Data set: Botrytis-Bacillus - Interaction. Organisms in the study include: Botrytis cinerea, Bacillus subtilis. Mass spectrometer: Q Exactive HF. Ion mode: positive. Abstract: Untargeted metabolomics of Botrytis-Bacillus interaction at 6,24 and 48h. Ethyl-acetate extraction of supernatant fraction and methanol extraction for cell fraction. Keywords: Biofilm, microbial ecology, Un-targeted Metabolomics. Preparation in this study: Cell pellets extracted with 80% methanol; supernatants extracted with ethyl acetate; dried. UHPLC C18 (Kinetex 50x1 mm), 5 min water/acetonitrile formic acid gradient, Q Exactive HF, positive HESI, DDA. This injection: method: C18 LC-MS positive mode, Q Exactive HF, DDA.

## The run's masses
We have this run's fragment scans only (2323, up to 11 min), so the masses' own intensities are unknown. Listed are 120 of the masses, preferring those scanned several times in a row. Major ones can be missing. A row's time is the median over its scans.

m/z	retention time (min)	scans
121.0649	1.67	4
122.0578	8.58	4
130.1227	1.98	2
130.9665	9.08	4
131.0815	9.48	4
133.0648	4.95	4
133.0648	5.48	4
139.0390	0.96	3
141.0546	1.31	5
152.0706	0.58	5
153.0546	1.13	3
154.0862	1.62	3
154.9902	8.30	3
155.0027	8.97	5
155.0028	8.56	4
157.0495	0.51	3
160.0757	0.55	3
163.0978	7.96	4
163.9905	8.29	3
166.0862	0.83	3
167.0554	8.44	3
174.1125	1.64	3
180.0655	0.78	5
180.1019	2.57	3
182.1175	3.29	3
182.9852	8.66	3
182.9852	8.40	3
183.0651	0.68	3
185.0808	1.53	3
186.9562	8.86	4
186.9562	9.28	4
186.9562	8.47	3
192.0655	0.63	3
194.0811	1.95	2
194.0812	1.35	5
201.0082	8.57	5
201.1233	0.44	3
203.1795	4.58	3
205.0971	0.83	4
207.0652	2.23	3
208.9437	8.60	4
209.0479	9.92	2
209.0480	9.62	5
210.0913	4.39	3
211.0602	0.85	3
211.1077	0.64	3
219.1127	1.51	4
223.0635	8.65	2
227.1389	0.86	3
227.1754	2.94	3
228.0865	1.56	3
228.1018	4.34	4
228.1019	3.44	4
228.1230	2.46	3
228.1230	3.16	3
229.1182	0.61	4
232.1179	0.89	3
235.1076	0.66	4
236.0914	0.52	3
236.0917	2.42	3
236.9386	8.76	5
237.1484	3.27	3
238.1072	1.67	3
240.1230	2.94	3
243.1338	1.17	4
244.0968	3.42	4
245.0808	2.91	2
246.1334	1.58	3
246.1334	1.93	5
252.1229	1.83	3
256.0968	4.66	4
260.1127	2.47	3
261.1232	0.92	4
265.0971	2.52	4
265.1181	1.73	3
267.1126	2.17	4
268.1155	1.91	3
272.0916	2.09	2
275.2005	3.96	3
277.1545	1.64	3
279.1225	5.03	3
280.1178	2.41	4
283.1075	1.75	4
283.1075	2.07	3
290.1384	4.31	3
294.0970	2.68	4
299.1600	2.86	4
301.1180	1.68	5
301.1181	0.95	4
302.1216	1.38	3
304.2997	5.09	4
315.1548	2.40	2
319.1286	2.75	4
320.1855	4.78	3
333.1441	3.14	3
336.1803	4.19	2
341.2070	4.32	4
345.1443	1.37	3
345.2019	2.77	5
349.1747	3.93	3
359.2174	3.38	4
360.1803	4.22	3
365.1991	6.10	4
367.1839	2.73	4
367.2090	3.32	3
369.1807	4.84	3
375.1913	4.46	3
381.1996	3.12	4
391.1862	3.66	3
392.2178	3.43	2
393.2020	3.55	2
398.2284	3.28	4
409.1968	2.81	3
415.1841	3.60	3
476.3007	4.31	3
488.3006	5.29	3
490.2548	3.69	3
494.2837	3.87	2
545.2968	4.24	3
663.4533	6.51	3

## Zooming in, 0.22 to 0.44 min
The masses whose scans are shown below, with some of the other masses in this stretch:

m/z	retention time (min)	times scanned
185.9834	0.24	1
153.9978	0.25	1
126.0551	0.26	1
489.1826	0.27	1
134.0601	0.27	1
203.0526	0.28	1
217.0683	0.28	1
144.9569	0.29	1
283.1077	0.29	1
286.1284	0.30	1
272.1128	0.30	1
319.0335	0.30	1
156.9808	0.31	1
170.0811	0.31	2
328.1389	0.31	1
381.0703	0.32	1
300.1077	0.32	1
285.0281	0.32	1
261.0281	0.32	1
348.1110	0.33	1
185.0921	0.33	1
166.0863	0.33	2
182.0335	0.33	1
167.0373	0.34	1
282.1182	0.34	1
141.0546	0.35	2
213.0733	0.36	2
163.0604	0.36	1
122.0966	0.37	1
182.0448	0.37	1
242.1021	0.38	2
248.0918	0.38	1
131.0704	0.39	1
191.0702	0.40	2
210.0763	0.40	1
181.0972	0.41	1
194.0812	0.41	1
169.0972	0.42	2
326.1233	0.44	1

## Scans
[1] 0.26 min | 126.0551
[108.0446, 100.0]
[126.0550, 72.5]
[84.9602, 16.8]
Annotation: Likely formula C6H7NO2 ([M+H]+, ion C6H8NO2+).
Ranked candidates for C6H7NO2 [M+H]+: 4-aminobenzene-1,3-diol, Nc1ccc(O)cc1O, p=0.14; 4-Aminocatechol, Nc1ccc(O)c(O)c1, p=0.12; 3-aminobenzene-1,2-diol, Nc1cccc(O)c1O, p=0.07; 2-aminobenzene-1,3-diol, Nc1c(O)cccc1O, p=0.05; aminohydroquinone, Nc1cc(O)ccc1O, p=0.04; something else, p=0.58

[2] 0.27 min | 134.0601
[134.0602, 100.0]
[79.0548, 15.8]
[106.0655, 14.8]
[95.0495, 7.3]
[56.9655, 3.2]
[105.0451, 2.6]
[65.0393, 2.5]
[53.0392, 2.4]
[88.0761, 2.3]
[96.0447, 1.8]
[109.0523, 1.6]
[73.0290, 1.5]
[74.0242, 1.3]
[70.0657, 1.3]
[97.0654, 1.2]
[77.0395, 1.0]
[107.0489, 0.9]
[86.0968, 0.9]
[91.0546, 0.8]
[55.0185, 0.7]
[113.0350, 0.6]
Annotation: The ion is C8H8NO+. May be an in-source fragment.

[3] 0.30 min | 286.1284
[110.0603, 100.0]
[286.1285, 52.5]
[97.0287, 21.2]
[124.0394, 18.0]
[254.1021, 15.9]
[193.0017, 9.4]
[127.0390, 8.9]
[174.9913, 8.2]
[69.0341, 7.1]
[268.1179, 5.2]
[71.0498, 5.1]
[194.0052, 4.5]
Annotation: Likely formula C13H19NO6 ([M+H]+, ion C13H20NO6+).
Ranked candidates for C13H19NO6 [M+H]+: COC1C(CO)OC(Oc2ccc(N)cc2)C(O)C1O, p=0.05; 2-(4-aminophenoxy)-6-(methoxymethyl)oxane-3,4,5-triol, COCC1OC(Oc2ccc(N)cc2)C(O)C(O)C1O, p=0.04; COC1C(O)C(CO)OC(Oc2ccc(N)cc2)C1O, p=0.04; something else, p=0.87

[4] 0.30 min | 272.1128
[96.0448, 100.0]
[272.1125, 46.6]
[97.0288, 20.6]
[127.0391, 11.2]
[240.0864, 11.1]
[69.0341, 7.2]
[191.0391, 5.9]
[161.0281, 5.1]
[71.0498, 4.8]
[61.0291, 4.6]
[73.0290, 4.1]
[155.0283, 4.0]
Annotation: The ion is C12H18NO6+.
Ranked candidates: COC1OC(C[n+]2cccc(O)c2)C(O)C(O)C1O as [M]+ (in silico), p=0.12; COC1OC(CO)C(O)C(O)C1n1ccc(=O)cc1 as [M+H]+, p=0.09; 6-(hydroxymethyl)-2-methoxy-5-pyridin-2-yloxyoxane-3,4-diol, COC1OC(CO)C(Oc2ccccn2)C(O)C1O as [M+H]+, p=0.04; something else, p=0.75

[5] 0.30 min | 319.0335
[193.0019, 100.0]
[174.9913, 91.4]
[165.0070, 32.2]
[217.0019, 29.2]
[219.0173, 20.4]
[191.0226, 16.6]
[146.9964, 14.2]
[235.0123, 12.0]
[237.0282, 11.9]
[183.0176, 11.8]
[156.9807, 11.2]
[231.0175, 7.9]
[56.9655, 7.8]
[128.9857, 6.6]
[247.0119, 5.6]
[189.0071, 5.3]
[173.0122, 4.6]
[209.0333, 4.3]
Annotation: Likely metal adduct ion.

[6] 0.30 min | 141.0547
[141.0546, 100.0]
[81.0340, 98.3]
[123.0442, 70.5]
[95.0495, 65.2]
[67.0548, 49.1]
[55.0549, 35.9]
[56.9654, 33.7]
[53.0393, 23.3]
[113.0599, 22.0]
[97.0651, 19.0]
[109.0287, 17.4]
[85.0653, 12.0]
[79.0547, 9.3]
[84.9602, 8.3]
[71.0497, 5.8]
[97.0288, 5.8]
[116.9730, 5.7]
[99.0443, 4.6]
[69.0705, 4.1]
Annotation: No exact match. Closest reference: 4-Hydroxybenzoic acid, O=C(O)c1ccc(O)cc1 ([M+H]+ 139.0390), shifted by +2.0157 (+H2). 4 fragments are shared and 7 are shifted. Formula C7H8O3, [M+H]+. Treat the relationship as a lead only.

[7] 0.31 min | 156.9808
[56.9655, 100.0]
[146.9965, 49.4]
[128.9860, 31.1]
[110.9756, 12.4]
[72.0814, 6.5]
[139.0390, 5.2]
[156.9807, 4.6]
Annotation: Mass differences fit CO to 128.9860, CH2O2 to 110.9756. No formula scored well. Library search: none.

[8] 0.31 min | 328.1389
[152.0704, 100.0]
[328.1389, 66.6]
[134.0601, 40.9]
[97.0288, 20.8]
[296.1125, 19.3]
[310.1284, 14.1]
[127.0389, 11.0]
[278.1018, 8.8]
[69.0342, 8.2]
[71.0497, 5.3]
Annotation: The ion is C15H22NO7+.

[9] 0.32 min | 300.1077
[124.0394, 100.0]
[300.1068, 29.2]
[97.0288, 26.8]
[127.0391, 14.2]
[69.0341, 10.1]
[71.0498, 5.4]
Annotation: The ion is C13H18NO7+.
Ranked candidates for C13H17NO7 [M+H]+: COC1OC(COC(=O)c2ccccn2)C(O)C(O)C1O, p=0.07; COC1OC(COC(=O)c2cccnc2)C(O)C(O)C1O (in silico), p=0.04; something else, p=0.89

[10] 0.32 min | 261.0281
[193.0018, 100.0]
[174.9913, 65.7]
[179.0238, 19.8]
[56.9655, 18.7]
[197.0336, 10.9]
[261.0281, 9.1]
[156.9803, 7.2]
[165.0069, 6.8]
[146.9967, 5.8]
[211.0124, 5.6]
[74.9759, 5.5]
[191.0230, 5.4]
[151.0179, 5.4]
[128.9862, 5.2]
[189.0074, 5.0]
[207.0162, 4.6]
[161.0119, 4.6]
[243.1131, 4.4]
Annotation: Likely metal adduct ion.

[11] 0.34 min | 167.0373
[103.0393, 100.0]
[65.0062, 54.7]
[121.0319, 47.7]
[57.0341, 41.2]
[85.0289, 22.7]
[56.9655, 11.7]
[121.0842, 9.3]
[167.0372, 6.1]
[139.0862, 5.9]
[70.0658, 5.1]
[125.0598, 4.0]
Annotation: Likely formula C5H10O4S ([M+H]+, ion C5H11O4S+).
Ranked candidates for C5H10O4S [M+H]+: 2-hydroxy-4-methylsulfinylbutanoic acid, CS(=O)CCC(O)C(=O)O, p=0.33; something else, p=0.67

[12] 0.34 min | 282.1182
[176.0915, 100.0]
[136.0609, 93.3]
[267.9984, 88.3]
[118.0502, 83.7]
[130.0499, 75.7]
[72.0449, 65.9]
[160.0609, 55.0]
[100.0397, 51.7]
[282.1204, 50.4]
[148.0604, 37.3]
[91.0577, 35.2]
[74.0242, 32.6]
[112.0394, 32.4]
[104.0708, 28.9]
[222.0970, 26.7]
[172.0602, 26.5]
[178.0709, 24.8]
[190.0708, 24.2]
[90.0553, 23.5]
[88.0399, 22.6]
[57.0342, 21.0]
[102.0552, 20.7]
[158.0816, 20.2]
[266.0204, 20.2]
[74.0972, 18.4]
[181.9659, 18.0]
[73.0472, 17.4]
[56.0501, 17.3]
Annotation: Likely formula C10H19NO8 ([M+H]+, ion C10H20NO8+).

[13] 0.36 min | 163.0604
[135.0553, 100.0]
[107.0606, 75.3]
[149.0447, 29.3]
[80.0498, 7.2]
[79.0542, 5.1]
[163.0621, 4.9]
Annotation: Likely siloxane background ion. A better scan would help confirm this.

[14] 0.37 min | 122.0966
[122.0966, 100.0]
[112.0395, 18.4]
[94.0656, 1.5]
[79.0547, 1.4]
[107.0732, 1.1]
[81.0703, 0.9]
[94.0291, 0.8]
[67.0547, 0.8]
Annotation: The ion is C8H12N+.

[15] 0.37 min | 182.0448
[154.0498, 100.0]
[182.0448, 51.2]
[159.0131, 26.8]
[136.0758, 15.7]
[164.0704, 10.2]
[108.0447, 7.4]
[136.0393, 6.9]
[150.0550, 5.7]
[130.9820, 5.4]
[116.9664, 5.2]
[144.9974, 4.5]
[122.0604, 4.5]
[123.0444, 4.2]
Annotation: Mass differences fit CO to 154.0498. Likely formula C8H7NO4 ([M+H]+, ion C8H8NO4+).

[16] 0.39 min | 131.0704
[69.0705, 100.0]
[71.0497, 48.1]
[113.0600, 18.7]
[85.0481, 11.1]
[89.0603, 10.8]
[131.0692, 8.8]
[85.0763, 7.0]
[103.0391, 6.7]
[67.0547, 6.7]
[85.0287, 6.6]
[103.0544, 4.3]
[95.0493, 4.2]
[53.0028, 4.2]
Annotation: Level 2: Mevalolactone | C6H10O3 | [M+H]+ | CC1(O)CCOC(=O)C1

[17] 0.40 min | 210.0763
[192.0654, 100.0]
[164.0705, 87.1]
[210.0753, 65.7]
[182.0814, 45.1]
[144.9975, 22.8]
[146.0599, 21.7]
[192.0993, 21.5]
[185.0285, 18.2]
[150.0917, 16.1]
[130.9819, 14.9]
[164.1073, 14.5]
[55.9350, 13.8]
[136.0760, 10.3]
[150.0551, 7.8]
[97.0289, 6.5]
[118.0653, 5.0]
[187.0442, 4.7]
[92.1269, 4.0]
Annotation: Likely formula C10H11NO4 ([M+H]+, ion C10H12NO4+).

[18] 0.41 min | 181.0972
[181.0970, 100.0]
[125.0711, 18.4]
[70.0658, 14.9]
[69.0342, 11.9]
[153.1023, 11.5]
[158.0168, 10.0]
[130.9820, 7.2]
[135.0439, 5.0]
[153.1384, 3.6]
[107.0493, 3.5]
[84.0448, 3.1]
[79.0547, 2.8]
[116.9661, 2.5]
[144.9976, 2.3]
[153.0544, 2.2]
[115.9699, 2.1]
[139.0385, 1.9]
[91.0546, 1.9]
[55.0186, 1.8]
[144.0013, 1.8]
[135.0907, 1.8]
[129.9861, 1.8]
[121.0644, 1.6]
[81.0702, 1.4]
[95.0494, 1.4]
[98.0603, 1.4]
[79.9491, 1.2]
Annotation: The ion is C9H13N2O2+.

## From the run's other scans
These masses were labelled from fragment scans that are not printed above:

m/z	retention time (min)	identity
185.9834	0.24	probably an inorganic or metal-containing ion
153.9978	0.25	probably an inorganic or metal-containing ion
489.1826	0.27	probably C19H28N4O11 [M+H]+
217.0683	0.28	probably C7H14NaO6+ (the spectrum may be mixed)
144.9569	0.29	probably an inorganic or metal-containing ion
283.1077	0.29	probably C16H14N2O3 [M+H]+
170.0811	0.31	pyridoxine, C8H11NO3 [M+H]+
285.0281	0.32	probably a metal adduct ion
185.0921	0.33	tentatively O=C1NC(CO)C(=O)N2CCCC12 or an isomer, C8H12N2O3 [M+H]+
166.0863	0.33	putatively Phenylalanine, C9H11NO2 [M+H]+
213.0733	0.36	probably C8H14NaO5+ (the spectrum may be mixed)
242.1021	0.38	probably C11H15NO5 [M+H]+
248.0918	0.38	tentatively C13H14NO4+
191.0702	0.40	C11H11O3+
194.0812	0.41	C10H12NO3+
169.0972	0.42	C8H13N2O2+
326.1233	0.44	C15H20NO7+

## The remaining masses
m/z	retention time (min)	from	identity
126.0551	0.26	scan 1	probably C6H7NO2 [M+H]+
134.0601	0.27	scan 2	C8H8NO+
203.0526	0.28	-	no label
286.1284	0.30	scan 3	probably C13H19NO6 [M+H]+
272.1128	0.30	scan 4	C12H18NO6+
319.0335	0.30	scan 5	probably a metal adduct ion
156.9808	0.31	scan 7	no label
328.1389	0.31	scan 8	C15H22NO7+
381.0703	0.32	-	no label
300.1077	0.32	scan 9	C13H18NO7+
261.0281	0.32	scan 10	probably a metal adduct ion
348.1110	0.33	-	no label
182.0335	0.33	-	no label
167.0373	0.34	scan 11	probably C5H10O4S [M+H]+
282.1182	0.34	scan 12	probably C10H19NO8 [M+H]+
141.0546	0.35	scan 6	probably C7H8O3 [M+H]+
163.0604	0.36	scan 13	probably a siloxane background ion
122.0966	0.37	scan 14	probably C8H12N+
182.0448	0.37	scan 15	probably C8H7NO4 [M+H]+
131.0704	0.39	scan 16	putatively Mevalolactone, C6H10O3 [M+H]+
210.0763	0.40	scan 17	probably C10H11NO4 [M+H]+
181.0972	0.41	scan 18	C9H13N2O2+